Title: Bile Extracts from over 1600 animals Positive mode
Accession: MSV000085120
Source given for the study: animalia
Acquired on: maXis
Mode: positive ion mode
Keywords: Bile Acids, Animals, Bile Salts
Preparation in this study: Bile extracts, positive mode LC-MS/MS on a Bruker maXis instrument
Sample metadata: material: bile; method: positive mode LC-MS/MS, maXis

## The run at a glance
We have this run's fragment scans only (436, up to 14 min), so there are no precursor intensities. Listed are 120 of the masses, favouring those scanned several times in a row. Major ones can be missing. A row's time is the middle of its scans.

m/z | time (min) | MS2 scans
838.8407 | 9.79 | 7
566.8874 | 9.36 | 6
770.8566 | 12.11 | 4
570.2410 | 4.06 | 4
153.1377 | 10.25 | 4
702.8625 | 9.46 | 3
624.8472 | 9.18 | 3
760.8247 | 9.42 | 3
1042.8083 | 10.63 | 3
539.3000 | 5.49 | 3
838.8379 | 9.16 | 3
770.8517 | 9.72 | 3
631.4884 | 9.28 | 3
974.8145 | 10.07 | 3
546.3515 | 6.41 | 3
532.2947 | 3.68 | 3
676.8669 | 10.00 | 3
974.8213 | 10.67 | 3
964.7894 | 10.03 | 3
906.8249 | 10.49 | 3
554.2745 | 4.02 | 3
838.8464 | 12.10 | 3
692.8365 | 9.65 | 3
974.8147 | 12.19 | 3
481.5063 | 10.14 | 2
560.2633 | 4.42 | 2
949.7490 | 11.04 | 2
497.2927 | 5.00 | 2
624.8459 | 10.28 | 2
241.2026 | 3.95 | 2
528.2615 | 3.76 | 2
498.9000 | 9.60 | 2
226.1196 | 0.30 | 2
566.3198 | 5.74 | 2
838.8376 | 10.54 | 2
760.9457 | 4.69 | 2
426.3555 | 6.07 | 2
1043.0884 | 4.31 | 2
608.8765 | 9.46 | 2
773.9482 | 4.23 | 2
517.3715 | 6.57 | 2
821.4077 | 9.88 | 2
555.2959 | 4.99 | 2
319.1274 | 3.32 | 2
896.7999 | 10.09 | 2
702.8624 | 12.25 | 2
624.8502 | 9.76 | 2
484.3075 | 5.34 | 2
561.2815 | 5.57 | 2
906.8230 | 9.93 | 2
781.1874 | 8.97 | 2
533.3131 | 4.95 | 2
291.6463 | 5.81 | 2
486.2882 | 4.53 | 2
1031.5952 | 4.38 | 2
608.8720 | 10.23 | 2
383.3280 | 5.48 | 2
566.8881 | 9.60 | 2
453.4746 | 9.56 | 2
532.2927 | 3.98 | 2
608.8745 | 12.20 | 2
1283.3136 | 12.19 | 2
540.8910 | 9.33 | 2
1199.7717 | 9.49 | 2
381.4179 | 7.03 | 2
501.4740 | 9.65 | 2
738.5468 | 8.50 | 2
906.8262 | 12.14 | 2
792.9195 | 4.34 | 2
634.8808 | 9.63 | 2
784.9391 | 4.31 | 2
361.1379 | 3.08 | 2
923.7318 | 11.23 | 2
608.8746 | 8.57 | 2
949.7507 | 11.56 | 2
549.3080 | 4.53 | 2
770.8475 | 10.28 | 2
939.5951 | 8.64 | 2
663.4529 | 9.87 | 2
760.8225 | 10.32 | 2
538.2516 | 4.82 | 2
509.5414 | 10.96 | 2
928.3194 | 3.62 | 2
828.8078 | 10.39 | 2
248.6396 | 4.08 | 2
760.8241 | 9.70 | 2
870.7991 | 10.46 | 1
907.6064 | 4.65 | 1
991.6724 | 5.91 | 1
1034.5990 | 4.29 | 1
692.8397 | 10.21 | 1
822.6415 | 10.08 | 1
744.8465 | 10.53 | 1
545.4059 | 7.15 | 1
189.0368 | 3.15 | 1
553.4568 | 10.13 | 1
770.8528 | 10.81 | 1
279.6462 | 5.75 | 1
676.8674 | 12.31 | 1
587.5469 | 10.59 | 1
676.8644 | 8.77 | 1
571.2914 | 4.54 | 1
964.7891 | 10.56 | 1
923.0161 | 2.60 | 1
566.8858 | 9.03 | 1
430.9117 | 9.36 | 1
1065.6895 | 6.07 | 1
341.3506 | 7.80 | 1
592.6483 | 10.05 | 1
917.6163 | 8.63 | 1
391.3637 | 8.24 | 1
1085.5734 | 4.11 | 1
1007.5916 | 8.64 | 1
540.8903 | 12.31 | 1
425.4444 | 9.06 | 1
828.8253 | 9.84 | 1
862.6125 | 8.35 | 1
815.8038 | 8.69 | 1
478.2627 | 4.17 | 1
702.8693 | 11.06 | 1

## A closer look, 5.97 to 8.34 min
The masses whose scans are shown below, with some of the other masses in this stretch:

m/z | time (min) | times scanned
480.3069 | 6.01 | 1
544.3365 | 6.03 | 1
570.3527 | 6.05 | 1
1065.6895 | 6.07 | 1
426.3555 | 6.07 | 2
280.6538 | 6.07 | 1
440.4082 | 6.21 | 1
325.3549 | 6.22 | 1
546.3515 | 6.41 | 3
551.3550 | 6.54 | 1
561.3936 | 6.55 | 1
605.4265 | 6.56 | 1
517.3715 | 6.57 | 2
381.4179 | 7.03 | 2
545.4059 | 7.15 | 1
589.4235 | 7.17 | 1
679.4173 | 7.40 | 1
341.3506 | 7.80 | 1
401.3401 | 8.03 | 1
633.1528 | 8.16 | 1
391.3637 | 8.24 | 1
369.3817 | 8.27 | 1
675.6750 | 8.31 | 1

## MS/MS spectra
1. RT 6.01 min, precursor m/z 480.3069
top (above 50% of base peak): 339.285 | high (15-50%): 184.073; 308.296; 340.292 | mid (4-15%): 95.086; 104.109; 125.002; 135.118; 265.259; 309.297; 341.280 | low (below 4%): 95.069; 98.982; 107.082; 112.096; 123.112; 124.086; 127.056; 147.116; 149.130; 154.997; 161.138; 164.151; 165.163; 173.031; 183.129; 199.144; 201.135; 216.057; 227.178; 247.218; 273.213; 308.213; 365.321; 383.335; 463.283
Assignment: The ion is C23H47NO7P+. This scan alone may not settle the call.

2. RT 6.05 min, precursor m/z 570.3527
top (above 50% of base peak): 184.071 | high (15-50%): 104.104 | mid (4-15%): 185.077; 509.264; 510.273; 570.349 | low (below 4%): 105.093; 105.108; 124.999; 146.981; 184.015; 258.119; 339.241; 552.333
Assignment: Likely the lipid LPC 22:5 (C30H52NO7P, [M+H]+).
Annotated peaks: 570.349 precursor | 184.071 C5H15NO4P+

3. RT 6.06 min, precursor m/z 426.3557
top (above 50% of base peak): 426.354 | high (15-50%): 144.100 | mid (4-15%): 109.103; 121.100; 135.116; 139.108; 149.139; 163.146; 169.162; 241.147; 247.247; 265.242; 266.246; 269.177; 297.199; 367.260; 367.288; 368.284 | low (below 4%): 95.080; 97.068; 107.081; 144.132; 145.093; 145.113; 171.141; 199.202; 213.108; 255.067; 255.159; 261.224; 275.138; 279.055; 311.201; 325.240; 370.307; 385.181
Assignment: Best ion formula, uncertain: C25H48NO4+.

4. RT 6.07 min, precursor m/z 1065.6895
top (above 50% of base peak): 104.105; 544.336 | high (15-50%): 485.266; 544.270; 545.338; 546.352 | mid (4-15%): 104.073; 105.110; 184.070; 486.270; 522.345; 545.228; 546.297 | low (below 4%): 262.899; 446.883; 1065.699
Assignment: The ion is C52H104N2NaO14P2+. Some main peaks are unassigned, so the spectrum may be mixed.

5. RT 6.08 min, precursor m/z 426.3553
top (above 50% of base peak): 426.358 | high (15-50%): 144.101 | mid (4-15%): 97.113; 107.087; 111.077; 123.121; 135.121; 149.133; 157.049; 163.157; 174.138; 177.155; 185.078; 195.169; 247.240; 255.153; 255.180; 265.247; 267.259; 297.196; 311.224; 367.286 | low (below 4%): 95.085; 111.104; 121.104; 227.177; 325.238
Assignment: Best ion formula, uncertain: C25H48NO4+.
Annotated peaks: 426.358 precursor | 367.286 C22H39O4+ (C3H9N lost) | 325.238 C19H33O4+ | 247.240 C18H31+ | 227.177 C17H23+ | 157.049 C7H9O4+ | 149.133 C11H17+ | 144.101 C7H14NO2+ | 107.087 C8H11+ | 95.085 C7H11+

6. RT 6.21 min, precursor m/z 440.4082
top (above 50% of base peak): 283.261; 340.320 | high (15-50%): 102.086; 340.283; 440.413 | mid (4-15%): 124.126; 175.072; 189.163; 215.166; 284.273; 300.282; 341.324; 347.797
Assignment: Ion C27H54NO3+, likely [M+H]+ of C27H53NO3; structure open. Class: Fatty Acyls.
Annotated peaks: 440.413 precursor | 340.320 C21H42NO2+ | 340.283 C20H38NO3+ | 283.261 C18H35O2+ | 189.163 C14H21+
Chance of each structure for C27H53NO3 [M+H]+: 21% CCCCCCCCCCCCCCCC(=O)OCCN1C(C)(C)CC(O)CC1(C)C (in silico) | 79% not listed

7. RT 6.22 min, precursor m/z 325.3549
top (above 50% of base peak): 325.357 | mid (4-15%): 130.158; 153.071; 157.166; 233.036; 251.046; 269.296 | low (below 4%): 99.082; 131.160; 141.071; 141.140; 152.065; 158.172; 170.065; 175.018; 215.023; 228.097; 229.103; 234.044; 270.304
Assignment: By mass alone: 130.158 C8H20N+.

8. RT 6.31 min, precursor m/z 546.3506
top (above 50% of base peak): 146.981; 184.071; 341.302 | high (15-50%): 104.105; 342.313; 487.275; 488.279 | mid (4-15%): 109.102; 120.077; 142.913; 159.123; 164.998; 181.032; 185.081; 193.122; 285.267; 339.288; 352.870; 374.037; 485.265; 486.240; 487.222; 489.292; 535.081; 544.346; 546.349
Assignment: Likely the lipid LPC 18:0 (C26H54NO7P, [M+Na]+).
Annotated peaks: 546.349 precursor | 489.292 C23H47NaO7P+ (C3H7N lost) | 487.275 C23H45NaO7P+ (C3H9N lost) | 341.302 C21H41O3+ | 193.122 C12H17O2+ | 185.081 C9H13O4+ | 146.981 C2H5NaO4P+ | 120.077 C6H11NNa+ | 109.102 C8H13+

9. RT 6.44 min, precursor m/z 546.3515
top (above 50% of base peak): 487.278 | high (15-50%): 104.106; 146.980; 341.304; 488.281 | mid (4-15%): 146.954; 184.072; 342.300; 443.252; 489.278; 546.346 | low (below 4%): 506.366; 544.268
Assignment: LPC 18:0, C26H54NO7P, [M+Na]+ (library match).
Annotated peaks: 546.346 precursor | 487.278 C23H45NaO7P+ (C3H9N lost) | 443.252 C21H41NaO6P+ | 341.304 C21H41O3+ | 146.980 C2H5NaO4P+ | 104.106 C5H14NO+

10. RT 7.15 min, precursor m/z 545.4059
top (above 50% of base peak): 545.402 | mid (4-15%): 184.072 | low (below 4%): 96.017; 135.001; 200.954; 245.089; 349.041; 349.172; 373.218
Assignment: Tentatively the lipid SM 24:1;O2 (C29H59N2O6P, [M+H-H2O]+).

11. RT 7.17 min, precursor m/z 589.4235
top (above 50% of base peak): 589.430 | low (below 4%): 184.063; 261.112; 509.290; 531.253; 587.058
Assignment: The ion is C30H62NaO9+. Another ion of the same compound would help confirm this.

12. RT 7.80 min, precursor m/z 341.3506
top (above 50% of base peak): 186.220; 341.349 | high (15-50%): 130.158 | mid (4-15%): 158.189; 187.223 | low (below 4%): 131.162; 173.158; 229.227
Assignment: Likely 1-dodecyl-3-octylurea, CCCCCCCCCCCCNC(=O)NCCCCCCCC or a close isomer (C21H44N2O, [M+H]+). Class: Organic carbonic acids and derivatives.
Annotated peaks: 341.349 precursor | 229.227 C13H29N2O+ | 186.220 C12H28N+ | 158.189 C10H24N+ | 130.158 C8H20N+

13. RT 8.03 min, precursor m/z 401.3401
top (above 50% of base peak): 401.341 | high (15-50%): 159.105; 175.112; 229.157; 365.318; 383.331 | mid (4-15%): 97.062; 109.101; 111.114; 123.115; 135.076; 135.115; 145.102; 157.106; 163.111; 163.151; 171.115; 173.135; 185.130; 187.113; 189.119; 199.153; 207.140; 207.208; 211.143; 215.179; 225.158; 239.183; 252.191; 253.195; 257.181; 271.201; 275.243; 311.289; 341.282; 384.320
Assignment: The ion is C27H45O2+.

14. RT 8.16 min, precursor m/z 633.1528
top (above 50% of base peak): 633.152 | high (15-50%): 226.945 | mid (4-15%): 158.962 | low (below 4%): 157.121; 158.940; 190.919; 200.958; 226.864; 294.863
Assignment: Likely siloxane background ion. This scan alone may not settle the call.

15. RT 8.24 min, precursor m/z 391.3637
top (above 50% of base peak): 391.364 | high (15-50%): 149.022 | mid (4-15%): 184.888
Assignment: The ion is C23H48N2NaO+. Another ion of the same compound would help confirm this.

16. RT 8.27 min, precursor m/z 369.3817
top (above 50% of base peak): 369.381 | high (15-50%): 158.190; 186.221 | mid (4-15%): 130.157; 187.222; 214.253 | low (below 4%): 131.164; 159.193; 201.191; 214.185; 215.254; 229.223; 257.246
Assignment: Ion C23H49N2O+, likely [M+H]+ of C23H48N2O; structure open. Class: Organic carbonic acids and derivatives.
Annotated peaks: 369.381 precursor | 214.253 C14H32N+ | 186.221 C12H28N+ | 158.190 C10H24N+
Chance of each structure for C23H48N2O [M+H]+: 44% 1-decyl-3-dodecylurea, CCCCCCCCCCCCNC(=O)NCCCCCCCCCC | 24% 1-octyl-3-tetradecylurea, CCCCCCCCCCCCCCNC(=O)NCCCCCCCC | 32% not listed

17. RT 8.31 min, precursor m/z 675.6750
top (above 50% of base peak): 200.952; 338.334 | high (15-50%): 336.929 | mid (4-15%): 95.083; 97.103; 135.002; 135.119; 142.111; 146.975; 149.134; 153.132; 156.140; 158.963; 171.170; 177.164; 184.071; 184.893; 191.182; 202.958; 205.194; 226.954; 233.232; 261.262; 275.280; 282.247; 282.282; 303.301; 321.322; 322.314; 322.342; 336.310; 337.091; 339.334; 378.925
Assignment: Best ion formula, uncertain: C44H87N2O2+. This scan alone may not settle the call. Some main peaks are unassigned, so the spectrum may be mixed.

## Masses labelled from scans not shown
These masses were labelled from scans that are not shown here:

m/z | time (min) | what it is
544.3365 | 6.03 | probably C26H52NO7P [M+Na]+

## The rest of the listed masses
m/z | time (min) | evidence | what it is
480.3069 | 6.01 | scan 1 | probably C23H47NO7P+
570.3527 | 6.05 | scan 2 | likely LPC 22:5, C30H52NO7P [M+H]+
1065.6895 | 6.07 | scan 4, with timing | probably [2M+Na]+ of the molecule that gives 544.3365 (C26H52NO7P)
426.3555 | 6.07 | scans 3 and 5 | tentatively C25H48NO4+
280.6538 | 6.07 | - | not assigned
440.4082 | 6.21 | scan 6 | probably C27H53NO3 [M+H]+
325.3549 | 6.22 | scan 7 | not assigned
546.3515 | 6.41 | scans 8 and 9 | likely LPC 18:0, C26H54NO7P [M+Na]+
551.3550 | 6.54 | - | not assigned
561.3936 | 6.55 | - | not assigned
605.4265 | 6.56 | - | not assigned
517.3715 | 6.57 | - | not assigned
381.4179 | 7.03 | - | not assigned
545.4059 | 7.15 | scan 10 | tentatively SM 24:1;O2, C29H59N2O6P [M+H-H2O]+
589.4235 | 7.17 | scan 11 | probably C30H62NaO9+
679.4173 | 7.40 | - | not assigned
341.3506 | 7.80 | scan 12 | likely 1-dodecyl-3-octylurea or an isomer, C21H44N2O [M+H]+, usually a lab contaminant
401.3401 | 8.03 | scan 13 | probably C27H45O2+
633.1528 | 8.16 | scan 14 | probably a siloxane background ion
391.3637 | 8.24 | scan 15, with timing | probably [M+Na]+ of the molecule that gives 369.3817 (C23H48N2O)
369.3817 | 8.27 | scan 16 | probably C23H48N2O [M+H]+
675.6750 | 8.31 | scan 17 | tentatively C44H87N2O2+ (the spectrum may be mixed)

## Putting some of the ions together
- At 6.03 min, 2 masses probably come from one molecule, C26H52NO7P: 544.3365 [M+Na]+ and 1065.6895 [2M+Na]+.
- At 8.27 min, 2 masses probably come from one molecule, C23H48N2O: 369.3817 [M+H]+ and 391.3637 [M+Na]+.